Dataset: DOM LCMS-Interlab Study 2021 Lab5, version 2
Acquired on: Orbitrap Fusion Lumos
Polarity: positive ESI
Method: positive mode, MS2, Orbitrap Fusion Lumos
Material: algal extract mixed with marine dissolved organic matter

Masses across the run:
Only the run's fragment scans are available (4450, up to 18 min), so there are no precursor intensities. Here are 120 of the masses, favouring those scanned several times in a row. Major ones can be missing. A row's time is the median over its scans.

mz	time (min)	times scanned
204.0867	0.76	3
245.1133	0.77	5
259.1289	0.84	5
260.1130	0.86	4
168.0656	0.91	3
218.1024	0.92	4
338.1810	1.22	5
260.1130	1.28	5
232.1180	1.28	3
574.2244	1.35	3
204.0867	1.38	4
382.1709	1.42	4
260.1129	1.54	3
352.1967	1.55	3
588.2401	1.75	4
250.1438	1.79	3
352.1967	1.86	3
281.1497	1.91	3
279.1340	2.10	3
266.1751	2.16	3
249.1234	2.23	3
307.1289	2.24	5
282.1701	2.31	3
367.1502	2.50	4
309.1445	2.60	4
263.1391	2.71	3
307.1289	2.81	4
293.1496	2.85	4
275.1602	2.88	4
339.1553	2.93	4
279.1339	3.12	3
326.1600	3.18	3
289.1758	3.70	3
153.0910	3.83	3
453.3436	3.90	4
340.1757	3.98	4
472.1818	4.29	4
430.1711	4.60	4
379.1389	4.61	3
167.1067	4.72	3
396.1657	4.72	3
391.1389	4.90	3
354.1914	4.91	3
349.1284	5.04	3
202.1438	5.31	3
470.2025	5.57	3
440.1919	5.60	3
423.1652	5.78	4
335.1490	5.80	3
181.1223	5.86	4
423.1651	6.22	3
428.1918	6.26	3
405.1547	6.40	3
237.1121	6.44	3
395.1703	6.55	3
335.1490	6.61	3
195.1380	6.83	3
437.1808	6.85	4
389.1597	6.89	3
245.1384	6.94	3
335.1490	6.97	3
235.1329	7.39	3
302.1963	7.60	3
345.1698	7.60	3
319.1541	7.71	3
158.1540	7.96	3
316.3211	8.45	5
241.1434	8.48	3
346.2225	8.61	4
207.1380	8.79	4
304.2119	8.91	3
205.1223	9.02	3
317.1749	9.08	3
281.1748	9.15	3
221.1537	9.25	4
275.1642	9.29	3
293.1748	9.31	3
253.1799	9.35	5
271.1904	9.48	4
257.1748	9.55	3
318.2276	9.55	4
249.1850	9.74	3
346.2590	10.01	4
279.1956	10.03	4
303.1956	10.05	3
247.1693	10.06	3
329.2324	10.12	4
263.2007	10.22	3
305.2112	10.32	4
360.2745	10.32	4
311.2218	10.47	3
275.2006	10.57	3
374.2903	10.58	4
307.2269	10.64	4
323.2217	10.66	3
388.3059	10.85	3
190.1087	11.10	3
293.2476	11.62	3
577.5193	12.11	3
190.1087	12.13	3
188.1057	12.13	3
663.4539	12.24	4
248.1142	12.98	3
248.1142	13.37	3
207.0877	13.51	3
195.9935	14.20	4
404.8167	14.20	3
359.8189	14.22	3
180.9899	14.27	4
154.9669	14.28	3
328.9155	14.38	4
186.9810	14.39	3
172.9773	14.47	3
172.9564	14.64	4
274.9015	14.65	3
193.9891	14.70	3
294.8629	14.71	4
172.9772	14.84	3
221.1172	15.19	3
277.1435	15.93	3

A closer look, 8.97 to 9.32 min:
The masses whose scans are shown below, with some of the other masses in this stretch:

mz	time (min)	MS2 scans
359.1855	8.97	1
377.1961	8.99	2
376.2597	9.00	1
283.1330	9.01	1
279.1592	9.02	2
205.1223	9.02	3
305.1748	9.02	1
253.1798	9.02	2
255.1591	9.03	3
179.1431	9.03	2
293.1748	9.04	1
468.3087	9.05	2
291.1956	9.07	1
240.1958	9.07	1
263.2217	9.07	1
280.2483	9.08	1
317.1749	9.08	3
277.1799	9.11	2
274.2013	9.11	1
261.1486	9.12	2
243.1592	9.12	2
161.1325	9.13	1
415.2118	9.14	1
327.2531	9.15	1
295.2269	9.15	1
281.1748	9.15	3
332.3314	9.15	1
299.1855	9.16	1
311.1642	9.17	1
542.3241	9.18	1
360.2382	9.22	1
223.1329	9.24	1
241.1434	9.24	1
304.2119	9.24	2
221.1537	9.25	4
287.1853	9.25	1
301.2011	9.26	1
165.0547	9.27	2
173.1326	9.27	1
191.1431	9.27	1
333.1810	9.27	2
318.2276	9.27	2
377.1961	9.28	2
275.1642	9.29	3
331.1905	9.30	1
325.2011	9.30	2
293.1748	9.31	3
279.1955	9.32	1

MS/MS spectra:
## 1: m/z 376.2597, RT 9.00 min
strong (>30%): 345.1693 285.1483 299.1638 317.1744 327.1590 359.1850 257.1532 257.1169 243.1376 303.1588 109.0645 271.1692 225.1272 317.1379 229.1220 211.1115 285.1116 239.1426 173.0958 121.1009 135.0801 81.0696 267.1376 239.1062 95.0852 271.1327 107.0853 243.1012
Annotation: Composition C21H34N3O3+; not identified further. A better scan would help confirm this.

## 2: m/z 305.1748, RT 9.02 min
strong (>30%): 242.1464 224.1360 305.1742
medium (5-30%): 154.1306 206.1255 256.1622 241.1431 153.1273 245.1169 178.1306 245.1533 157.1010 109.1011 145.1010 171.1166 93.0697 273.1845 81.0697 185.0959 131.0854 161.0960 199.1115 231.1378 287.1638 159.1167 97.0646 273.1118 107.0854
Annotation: Losses from the precursor: C2H4O2 to 245.1533. Composition C18H25O4+; not identified further. A better scan would help confirm this. Much of the strong signal is not assigned to this ion.

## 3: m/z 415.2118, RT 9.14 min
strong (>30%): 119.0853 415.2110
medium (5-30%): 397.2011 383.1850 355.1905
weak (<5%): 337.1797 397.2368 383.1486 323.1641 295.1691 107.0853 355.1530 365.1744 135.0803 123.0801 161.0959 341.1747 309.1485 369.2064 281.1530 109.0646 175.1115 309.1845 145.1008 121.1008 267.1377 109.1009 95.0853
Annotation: Composition C24H31O6+; not identified further.

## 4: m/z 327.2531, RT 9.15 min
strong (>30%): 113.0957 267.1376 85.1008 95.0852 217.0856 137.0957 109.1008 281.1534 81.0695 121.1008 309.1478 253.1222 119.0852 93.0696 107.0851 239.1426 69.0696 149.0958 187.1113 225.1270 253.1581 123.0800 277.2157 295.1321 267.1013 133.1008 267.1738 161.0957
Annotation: C19H35O4+; most likely C19H34O4 as [M+H]+. No structure assigned.

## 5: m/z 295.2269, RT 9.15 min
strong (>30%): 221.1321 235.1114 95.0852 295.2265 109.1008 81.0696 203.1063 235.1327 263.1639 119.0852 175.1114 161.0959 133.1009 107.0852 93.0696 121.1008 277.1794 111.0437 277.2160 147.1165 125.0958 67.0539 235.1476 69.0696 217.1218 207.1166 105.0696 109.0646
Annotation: Losses from the precursor: H2O to 277.2160. Composition C18H31O3+; not identified further.

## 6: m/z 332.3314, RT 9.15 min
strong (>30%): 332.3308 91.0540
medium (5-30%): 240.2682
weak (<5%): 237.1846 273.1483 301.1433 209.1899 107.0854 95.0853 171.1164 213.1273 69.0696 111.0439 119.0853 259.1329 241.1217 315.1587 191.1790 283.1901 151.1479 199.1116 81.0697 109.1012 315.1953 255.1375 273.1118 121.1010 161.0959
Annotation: Benzyl-dimethyl-tetradecylammonium, CCCCCCCCCCCCCC[N+](C)(C)Cc1ccccc1 or a close isomer (C23H42N, [M]+). Class: Benzene and substituted derivatives.

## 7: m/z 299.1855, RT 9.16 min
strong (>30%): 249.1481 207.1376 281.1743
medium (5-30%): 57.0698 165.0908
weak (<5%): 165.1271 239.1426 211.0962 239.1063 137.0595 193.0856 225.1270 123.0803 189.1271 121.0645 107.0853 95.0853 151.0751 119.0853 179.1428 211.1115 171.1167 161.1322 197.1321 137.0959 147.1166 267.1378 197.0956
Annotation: Composition C16H27O5+; not identified further.

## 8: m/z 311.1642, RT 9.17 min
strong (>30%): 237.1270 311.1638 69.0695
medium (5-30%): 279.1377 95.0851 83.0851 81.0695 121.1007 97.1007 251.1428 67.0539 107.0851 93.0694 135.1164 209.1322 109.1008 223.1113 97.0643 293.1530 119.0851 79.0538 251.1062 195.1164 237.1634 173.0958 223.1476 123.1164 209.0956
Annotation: Composition C20H23O3+; not identified further.

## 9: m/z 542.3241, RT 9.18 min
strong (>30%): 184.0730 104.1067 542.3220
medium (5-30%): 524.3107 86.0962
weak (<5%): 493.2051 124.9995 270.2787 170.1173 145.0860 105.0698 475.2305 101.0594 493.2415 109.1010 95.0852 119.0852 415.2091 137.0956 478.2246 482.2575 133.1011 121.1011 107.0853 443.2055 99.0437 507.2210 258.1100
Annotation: Fragments are those of a lysophosphatidylcholine. Mass fits LPC 20:5, C28H48NO7P, as [M+H]+.

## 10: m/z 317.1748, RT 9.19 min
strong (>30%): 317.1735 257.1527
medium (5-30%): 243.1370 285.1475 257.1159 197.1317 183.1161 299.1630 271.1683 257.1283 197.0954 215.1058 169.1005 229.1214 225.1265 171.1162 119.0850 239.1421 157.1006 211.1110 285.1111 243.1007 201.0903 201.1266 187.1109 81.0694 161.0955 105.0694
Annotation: Composition C19H25O4+; not identified further.

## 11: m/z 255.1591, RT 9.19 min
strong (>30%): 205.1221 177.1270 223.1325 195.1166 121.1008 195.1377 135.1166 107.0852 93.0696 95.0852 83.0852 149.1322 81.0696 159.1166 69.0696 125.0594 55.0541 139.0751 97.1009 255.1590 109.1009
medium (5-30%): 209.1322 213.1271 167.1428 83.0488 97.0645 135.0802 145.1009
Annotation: Composition C14H23O4+; not identified further. May be an in-source fragment.

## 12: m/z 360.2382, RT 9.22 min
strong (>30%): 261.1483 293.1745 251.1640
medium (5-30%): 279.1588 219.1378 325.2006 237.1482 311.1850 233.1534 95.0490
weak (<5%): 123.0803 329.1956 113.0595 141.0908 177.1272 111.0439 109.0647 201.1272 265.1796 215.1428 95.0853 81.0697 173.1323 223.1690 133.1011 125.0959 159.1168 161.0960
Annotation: C18H34NO6+; most likely C18H30O6 as [M+NH4]+. No structure assigned.

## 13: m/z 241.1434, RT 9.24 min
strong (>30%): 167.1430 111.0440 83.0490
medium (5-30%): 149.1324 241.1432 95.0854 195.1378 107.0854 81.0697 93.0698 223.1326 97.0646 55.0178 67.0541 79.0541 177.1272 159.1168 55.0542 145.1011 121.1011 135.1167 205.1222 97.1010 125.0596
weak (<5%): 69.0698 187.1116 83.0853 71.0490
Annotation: Composition C13H21O4+; not identified further. May be an in-source fragment.

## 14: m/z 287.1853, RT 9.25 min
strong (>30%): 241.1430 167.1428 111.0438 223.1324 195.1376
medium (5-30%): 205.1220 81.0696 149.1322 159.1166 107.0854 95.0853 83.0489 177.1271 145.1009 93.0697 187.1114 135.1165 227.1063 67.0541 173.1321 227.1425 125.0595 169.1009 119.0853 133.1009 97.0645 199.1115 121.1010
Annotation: C15H27O5+; most likely C15H26O5 as [M+H]+. No structure assigned.

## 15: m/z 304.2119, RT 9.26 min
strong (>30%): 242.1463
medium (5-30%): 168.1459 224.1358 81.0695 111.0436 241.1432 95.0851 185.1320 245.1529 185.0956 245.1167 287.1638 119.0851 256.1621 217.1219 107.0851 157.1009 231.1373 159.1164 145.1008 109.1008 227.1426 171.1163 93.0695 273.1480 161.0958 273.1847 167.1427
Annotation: Elutes with scan 14, and the two masses fit one molecule, C15H26O5, as [M+H]+ there and [M+NH4]+ here. The ion is then C15H30NO5+.

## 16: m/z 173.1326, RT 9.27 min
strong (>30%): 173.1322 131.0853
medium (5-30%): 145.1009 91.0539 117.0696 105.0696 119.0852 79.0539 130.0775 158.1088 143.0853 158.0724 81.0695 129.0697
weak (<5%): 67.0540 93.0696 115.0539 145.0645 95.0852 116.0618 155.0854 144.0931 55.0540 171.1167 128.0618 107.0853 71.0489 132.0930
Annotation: Composition C13H17+; not identified further.

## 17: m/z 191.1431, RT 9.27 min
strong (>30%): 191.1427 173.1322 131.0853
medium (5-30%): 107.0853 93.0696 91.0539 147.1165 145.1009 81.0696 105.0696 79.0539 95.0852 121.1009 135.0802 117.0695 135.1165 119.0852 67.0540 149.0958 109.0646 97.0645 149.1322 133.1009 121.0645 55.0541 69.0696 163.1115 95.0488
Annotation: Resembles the [M+H-2H2O]+ spectrum of Dihydrojasmonic Acid (CCCCCC1C(=O)CCC1CC(=O)O, m/z 177.1274); the precursor differs by +CH2. Ion formula C13H19O+. Likely change: one more CH2 (methylated form or homolog). Treat the relationship as a lead only.

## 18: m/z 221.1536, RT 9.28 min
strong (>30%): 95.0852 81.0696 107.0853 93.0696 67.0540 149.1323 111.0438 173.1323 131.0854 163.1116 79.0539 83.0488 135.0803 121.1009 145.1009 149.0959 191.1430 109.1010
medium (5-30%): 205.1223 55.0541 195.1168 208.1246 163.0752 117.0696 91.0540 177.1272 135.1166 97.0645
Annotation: Composition C14H21O2+; not identified further.

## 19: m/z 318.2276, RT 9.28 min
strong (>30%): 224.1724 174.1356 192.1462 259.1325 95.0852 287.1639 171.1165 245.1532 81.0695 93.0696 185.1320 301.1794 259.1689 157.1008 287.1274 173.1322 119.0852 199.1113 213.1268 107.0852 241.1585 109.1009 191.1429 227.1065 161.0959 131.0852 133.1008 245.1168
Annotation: Composition C16H32NO5+; not identified further. A better scan would help confirm this. Much of the strong signal is not assigned to this ion.

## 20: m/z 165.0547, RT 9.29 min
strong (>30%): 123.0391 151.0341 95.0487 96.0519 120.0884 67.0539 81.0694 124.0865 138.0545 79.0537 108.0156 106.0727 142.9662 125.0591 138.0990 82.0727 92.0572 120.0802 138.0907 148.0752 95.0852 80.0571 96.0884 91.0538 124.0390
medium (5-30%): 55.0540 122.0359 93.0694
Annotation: Losses from the precursor: C2H2O3 to 91.0538, C3H2O3 to 79.0537. Fragments with one fitting formula: 125.0591 C7H9O2+, 95.0487 C6H7O+, 91.0538 C7H7+, 79.0537 C6H7+, 67.0539 C5H7+.

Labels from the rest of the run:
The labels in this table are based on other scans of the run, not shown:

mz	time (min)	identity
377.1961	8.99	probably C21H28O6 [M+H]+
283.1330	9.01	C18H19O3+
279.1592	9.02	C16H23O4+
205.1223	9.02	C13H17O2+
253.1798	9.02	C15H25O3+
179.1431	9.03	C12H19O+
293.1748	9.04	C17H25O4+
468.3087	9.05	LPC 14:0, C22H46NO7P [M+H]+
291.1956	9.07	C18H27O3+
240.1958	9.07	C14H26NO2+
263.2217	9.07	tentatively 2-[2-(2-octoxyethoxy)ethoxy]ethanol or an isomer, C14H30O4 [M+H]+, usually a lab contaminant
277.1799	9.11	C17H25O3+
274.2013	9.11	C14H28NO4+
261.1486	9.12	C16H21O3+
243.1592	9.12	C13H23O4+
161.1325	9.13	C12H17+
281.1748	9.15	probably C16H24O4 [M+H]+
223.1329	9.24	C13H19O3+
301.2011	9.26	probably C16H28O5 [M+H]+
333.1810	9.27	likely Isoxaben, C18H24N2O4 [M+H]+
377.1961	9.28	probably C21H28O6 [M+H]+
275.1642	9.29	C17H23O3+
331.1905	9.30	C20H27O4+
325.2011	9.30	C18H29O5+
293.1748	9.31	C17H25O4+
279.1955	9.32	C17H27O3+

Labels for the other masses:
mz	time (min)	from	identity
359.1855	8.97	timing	probably [M+H-H2O]+ of the molecule that gives 377.1961 (C21H28O6)
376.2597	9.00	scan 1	probably C21H34N3O3+
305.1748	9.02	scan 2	probably C18H25O4+ (the spectrum may be mixed)
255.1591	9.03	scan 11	C14H23O4+
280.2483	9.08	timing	probably [M+NH4]+ of the molecule that gives 263.2217 (tentatively 2-[2-(2-octoxyethoxy)ethoxy]ethanol or an isomer), usually a lab contaminant
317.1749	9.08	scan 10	C19H25O4+
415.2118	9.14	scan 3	C24H31O6+
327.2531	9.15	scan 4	probably C19H34O4 [M+H]+
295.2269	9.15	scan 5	C18H31O3+
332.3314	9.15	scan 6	Benzyl-dimethyl-tetradecylammonium or an isomer, C23H42N [M]+, usually a lab contaminant
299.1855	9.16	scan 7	C16H27O5+
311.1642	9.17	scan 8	C20H23O3+
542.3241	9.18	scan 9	LPC 20:5, C28H48NO7P [M+H]+
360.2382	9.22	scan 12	probably C18H30O6 [M+NH4]+
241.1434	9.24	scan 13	C13H21O4+
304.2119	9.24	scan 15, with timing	probably [M+NH4]+ of the molecule that gives 287.1853 (C15H26O5)
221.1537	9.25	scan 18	C14H21O2+
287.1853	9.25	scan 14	probably C15H26O5 [M+H]+
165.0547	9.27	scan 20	not assigned
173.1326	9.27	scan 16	C13H17+
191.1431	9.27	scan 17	C13H19O+
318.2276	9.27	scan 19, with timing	probably [M+NH4]+ of the molecule that gives 301.2011 (C16H28O5)

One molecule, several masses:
- At 8.99 min, 2 masses probably come from one molecule, C21H28O6: 377.1961 [M+H]+ and 359.1855 [M+H-H2O]+.
- At 9.07 min, 2 masses probably come from one molecule, tentatively 2-[2-(2-octoxyethoxy)ethoxy]ethanol or an isomer (C14H30O4), usually a lab contaminant: 263.2217 [M+H]+ and 280.2483 [M+NH4]+.
- At 9.25 min, 2 masses probably come from one molecule, C15H26O5: 287.1853 [M+H]+ and 304.2119 [M+NH4]+.
- At 9.26 min, 2 masses probably come from one molecule, C16H28O5: 301.2011 [M+H]+ and 318.2276 [M+NH4]+.